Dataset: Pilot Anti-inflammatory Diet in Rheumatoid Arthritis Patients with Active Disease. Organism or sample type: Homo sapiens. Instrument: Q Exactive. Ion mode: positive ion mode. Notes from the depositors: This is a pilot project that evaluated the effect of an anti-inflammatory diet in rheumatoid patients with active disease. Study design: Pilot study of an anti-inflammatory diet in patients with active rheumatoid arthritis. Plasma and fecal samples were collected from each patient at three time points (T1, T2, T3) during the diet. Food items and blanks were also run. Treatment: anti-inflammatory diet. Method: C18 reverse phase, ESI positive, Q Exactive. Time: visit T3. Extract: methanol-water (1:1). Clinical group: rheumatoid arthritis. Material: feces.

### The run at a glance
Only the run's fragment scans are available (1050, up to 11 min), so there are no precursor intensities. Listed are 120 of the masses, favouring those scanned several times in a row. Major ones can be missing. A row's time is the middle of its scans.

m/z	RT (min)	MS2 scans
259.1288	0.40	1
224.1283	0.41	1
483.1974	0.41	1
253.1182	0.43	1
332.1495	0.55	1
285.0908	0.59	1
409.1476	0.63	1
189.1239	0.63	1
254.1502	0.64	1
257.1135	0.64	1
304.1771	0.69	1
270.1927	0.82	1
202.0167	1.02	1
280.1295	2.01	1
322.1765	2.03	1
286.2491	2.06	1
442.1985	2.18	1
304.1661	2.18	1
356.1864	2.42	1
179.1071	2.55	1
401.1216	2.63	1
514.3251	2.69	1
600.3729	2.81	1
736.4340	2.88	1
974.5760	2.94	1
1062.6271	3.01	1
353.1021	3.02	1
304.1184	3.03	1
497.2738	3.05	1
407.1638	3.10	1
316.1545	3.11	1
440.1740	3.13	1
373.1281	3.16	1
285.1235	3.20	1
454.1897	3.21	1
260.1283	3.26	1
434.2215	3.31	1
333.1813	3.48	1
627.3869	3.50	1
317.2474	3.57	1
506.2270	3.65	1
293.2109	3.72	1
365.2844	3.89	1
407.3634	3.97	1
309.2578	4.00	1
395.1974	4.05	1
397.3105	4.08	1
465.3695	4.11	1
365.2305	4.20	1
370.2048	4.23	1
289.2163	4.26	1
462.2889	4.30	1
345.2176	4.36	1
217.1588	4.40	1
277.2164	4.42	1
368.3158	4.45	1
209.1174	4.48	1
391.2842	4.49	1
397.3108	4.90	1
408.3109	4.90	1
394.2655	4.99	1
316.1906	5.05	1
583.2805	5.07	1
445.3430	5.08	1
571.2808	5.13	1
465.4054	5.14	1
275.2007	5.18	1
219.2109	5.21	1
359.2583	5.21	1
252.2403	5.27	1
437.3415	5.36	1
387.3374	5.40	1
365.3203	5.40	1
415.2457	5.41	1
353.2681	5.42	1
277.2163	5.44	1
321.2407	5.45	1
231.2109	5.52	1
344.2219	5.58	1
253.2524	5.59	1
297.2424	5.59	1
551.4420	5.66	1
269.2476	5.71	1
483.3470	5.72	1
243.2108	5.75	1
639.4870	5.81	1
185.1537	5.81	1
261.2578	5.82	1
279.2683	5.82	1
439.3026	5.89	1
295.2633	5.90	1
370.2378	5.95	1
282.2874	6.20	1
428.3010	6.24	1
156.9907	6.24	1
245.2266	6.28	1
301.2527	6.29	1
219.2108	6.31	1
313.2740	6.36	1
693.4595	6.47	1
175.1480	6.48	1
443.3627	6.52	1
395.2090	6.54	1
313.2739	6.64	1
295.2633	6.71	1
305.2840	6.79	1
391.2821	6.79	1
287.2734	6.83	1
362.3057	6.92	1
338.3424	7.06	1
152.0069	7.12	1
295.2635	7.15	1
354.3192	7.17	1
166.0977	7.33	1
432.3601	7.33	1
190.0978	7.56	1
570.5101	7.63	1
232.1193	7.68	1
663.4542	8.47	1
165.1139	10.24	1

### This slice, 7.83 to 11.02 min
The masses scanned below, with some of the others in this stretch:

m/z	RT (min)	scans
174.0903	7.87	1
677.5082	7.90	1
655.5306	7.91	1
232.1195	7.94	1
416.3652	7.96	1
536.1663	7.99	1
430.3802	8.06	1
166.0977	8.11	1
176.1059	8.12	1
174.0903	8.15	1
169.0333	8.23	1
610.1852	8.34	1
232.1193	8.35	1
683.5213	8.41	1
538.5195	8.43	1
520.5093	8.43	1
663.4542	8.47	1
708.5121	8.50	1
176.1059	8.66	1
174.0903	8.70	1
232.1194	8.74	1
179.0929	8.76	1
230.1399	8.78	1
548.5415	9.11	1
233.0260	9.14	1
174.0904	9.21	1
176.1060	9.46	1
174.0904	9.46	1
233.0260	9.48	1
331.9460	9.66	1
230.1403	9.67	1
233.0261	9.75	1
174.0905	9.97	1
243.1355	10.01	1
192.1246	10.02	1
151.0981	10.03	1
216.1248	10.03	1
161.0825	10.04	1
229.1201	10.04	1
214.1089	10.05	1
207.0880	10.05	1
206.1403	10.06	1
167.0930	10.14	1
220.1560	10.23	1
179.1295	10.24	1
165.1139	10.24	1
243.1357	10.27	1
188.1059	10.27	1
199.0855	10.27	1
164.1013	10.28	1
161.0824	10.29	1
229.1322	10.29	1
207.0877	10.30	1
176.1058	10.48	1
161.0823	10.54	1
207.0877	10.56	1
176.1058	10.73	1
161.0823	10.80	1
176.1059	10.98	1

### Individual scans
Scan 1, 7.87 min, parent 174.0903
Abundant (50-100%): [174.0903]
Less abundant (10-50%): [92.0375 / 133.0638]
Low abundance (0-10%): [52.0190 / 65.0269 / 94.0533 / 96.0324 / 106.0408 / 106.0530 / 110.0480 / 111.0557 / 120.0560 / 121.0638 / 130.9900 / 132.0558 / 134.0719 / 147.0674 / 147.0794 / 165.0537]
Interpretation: Neutral losses: HCN to 147.0794. Fragments with one fitting formula: 132.0558 C7H6N3+.

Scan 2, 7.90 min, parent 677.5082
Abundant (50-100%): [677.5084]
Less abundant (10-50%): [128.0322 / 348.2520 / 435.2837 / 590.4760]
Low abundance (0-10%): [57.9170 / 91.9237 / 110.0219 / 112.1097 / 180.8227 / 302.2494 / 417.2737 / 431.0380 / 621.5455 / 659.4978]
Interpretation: Ion C37H70N2NaO7+, likely [M+Na]+ of C37H70N2O7; structure open. Class: Carboxylic acids and derivatives.
Possible structures for C37H70N2O7 [M+Na]+ (probability): CC(C)CCCCCCCCCCCC(=O)OC(CCCCCCCCCCCC(C)C)CC(=O)NCC(=O)NC(CO)C(=O)O: 44%; NAGlySer 15:0/17:0, CCCCCCCCCCCCCCC(=O)OC(CCCCCCCC)CCCCCCCC(=O)NCC(=O)NC(CO)C(=O)O: 16%; CCCC(C)CCCCCCCCCC(CC(=O)NCC(=O)NC(CO)C(=O)O)OC(=O)CCCCCCCCCCCC(C)C: 5%; not listed: 35%
Annotated peaks: m/z 110.0219 C3H5NNaO2+; m/z 128.0322 C3H7NNaO3+; m/z 302.2494 C20H32NO+; m/z 348.2520 C19H35NNaO3+; m/z 417.2737 C22H38N2NaO4+; m/z 435.2837 C22H40N2NaO5+; m/z 590.4760 C34H65NNaO5+ (loss of C3H5NO2); m/z 659.4978 C37H68N2NaO6+ (loss of H2O); m/z 677.5084 C37H70N2NaO7+ (precursor)

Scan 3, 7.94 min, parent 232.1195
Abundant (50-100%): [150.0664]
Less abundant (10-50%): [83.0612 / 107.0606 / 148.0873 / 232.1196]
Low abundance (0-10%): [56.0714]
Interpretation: Best ion formula, uncertain: C11H14N5O+. This spectrum alone may not be enough to confirm it.
Annotated peaks: m/z 83.0612 C4H7N2+; m/z 107.0606 C6H7N2+; m/z 148.0873 C8H10N3+ (loss of C3H4N2O); m/z 150.0664 C7H8N3O+ (loss of C4H6N2); m/z 232.1196 C11H14N5O+ (precursor)

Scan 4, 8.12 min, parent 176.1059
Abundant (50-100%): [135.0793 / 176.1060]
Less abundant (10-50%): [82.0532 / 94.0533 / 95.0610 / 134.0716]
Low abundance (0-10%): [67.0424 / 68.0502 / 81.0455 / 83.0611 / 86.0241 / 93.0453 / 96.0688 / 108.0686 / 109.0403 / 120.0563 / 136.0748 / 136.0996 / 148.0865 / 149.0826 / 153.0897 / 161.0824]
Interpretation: Fragments with one fitting formula: 161.0824 C8H9N4+, 134.0716 C7H8N3+, 120.0563 C6H6N3+.

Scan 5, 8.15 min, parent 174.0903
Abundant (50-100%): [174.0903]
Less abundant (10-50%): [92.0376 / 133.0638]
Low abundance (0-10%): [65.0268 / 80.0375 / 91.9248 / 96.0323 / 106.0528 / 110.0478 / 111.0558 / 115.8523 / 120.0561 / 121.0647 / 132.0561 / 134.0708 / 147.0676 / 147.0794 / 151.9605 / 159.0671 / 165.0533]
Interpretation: Neutral losses: HCN to 147.0794. Fragments with one fitting formula: 159.0671 C8H7N4+, 132.0561 C7H6N3+.

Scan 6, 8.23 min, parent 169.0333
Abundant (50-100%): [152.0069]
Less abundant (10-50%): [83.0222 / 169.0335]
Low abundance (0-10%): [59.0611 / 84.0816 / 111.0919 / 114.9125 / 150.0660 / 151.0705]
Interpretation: Ion C3H6N4NaO3+, likely [M+Na]+ of C3H6N4O3; structure open. Class: Organic carbonic acids and derivatives.
Possible structures for C3H6N4O3 [M+Na]+ (probability): Triuret, NC(=O)NC(=O)NC(N)=O: 57%; not listed: 43%
Annotated peaks: m/z 152.0069 C3H3N3NaO3+ (loss of NH3); m/z 169.0335 C3H6N4NaO3+ (precursor)

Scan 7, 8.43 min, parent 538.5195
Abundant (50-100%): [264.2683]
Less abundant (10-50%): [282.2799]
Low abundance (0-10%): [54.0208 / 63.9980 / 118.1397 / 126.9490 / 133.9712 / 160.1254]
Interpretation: Lipid: Cer 18:1;O2/16:0 (C34H67NO3, [M+H]+).
Annotated peaks: m/z 282.2799 C18H36NO+

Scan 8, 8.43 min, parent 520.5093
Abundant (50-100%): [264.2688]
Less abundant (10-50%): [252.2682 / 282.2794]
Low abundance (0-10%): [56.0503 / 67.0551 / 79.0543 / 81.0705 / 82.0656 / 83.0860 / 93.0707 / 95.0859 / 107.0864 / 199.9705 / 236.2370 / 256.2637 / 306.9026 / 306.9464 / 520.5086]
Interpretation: The fragments point to ceramide: Cer 18:1;O2/16:0, C34H67NO3, [M+H-H2O]+.
Annotated peaks: m/z 82.0656 C5H8N+; m/z 264.2688 C18H34N+; m/z 282.2794 C18H36NO+; m/z 520.5086 C34H66NO2+ (precursor)

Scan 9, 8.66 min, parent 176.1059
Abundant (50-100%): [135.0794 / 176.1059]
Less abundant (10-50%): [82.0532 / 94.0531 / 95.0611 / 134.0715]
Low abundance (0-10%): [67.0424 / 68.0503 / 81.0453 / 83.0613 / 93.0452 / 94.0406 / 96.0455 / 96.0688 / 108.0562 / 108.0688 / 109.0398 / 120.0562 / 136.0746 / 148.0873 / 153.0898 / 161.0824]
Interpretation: Fragments with one fitting formula: 134.0715 C7H8N3+, 120.0562 C6H6N3+.

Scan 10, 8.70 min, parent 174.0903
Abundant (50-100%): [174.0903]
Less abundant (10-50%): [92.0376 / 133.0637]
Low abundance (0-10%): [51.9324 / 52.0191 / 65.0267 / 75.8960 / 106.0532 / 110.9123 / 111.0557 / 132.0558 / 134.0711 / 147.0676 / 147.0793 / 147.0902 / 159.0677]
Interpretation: Neutral losses: HCN to 147.0793. Fragments with one fitting formula: 134.0711 C7H8N3+, 132.0558 C7H6N3+.

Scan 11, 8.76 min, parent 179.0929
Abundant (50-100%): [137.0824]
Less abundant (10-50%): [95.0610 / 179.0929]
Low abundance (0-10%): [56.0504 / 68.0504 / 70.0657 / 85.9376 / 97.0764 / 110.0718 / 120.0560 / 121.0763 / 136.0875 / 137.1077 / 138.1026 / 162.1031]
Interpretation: Ion C8H11N4O+, likely [M+H]+ of C8H10N4O; structure open.
Possible structures for C8H10N4O [M+H]+ (probability): CC(=O)Nc1c(C#N)c(C)nn1C (in silico): 11%; not listed: 89%
Annotated peaks: m/z 95.0610 C5H7N2+ (loss of C3H4N2O); m/z 110.0718 C5H8N3+ (loss of C3H3NO); m/z 120.0560 C6H6N3+ (loss of C2H5NO); m/z 136.0875 C7H10N3+ (loss of HNCO); m/z 137.0824 C6H9N4+ (loss of C2H2O); m/z 179.0929 C8H11N4O+ (precursor)

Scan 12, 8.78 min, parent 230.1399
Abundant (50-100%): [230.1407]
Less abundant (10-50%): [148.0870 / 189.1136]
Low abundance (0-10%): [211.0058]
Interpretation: Composition C12H16N5+; not identified further.
Annotated peaks: m/z 148.0870 C8H10N3+ (loss of C4H6N2); m/z 189.1136 C10H13N4+ (loss of C2H3N); m/z 230.1407 C12H16N5+ (precursor)

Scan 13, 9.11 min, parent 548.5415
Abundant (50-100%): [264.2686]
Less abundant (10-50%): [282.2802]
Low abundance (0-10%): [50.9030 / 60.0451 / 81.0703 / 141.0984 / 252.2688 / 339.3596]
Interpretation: Level 3: Cer 18:1;O2/18:0 | C36H71NO3 | [M+H-H2O]+. Double-bond positions are not determined.
Annotated peaks: m/z 60.0451 C2H6NO+; m/z 81.0703 C6H9+; m/z 252.2688 C17H34N+; m/z 264.2686 C18H34N+; m/z 282.2802 C18H36NO+

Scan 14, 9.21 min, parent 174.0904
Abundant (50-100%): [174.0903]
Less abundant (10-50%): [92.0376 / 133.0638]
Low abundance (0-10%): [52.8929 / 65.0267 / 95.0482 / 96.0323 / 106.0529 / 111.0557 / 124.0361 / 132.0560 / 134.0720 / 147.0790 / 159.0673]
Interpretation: Neutral losses: HCN to 147.0790. Fragments with one fitting formula: 159.0673 C8H7N4+, 132.0560 C7H6N3+.

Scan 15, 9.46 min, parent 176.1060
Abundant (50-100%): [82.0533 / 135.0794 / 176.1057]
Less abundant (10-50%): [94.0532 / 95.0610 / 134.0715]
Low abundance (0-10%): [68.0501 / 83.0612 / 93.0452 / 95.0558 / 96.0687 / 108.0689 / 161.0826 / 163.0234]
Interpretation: Fragments with one fitting formula: 161.0826 C8H9N4+, 134.0715 C7H8N3+, 68.0501 C4H6N+.

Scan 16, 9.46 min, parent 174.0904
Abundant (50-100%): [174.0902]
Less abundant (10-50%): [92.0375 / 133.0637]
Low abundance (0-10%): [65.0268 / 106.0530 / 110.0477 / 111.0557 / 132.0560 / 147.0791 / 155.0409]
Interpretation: Neutral losses: HCN to 147.0791. Fragments with one fitting formula: 132.0560 C7H6N3+.

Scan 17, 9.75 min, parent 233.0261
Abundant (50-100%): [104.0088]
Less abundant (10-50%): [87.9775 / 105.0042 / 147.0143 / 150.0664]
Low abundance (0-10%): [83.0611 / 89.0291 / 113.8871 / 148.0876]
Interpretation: Unknown.

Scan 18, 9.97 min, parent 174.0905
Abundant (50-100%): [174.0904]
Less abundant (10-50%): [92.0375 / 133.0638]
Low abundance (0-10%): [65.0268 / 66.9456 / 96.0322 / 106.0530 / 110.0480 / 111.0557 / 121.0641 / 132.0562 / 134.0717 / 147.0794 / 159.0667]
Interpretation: Neutral losses: HCN to 147.0794. Fragments with one fitting formula: 134.0717 C7H8N3+, 132.0562 C7H6N3+.

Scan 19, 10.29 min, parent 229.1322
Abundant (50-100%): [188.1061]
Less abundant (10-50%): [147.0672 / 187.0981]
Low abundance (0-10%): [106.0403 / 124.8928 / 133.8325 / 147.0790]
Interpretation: Not annotated.

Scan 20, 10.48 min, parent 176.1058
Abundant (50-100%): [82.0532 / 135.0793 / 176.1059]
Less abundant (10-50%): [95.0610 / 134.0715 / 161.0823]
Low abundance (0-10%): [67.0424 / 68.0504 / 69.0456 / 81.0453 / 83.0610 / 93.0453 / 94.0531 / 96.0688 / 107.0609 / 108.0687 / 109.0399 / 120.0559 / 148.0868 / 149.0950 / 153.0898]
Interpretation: Fragments with one fitting formula: 134.0715 C7H8N3+, 120.0559 C6H6N3+.

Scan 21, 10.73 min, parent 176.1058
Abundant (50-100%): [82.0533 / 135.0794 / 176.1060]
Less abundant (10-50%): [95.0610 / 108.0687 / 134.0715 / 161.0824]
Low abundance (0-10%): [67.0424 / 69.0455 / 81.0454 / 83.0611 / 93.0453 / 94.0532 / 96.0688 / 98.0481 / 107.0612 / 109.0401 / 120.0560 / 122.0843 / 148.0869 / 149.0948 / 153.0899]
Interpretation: Fragments with one fitting formula: 134.0715 C7H8N3+, 120.0560 C6H6N3+.

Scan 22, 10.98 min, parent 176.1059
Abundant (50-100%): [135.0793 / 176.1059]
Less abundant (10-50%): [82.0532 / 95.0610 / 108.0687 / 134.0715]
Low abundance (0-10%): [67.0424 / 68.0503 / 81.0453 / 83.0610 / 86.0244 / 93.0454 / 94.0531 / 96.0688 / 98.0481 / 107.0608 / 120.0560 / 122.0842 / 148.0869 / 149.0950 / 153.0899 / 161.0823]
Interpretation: Fragments with one fitting formula: 134.0715 C7H8N3+, 120.0560 C6H6N3+.

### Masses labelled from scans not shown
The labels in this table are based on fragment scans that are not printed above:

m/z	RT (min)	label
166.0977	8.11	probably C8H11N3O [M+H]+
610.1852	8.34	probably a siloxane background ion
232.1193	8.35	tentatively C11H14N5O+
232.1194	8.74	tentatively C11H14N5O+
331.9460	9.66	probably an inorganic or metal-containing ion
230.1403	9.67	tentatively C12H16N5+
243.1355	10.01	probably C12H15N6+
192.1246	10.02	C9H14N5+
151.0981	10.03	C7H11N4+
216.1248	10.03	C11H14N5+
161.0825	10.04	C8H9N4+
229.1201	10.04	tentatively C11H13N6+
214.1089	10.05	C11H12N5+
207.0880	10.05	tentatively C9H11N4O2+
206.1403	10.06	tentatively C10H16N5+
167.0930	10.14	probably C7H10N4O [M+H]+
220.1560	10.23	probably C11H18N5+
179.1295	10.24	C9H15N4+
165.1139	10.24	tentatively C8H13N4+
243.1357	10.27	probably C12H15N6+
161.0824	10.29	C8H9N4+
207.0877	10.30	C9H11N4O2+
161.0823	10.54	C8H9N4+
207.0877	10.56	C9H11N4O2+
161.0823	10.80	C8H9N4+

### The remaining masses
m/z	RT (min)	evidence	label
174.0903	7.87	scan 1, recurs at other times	no label (perhaps background, or a peak's tail)
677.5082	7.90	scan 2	probably C37H70N2O7 [M+Na]+
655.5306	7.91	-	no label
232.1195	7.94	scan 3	tentatively C11H14N5O+
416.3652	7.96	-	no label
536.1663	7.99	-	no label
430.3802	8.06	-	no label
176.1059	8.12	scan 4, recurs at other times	no label (perhaps background, or a peak's tail)
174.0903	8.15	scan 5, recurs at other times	no label (perhaps background, or a peak's tail)
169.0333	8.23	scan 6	probably C3H6N4O3 [M+Na]+
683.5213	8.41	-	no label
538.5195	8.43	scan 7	Cer 18:1;O2/16:0, C34H67NO3 [M+H]+
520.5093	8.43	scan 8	Cer 18:1;O2/16:0, C34H67NO3 [M+H-H2O]+
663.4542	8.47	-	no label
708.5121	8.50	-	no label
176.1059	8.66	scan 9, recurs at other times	no label (perhaps background, or a peak's tail)
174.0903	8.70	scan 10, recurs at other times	no label (perhaps background, or a peak's tail)
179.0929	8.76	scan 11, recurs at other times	probably C8H10N4O [M+H]+ (perhaps background, or a peak's tail)
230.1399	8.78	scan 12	C12H16N5+
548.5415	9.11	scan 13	Cer 18:1;O2/18:0, C36H71NO3 [M+H-H2O]+
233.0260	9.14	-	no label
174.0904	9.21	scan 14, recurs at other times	no label (perhaps background, or a peak's tail)
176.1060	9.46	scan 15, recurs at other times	no label (perhaps background, or a peak's tail)
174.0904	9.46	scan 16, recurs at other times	no label (perhaps background, or a peak's tail)
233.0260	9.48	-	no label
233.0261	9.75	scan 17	no label
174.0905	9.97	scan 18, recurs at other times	no label (perhaps background, or a peak's tail)
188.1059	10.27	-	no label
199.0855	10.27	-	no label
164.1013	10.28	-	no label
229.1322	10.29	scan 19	no label
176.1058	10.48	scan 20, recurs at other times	no label (perhaps background, or a peak's tail)
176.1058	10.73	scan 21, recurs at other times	no label (perhaps background, or a peak's tail)
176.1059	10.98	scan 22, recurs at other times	no label (perhaps background, or a peak's tail)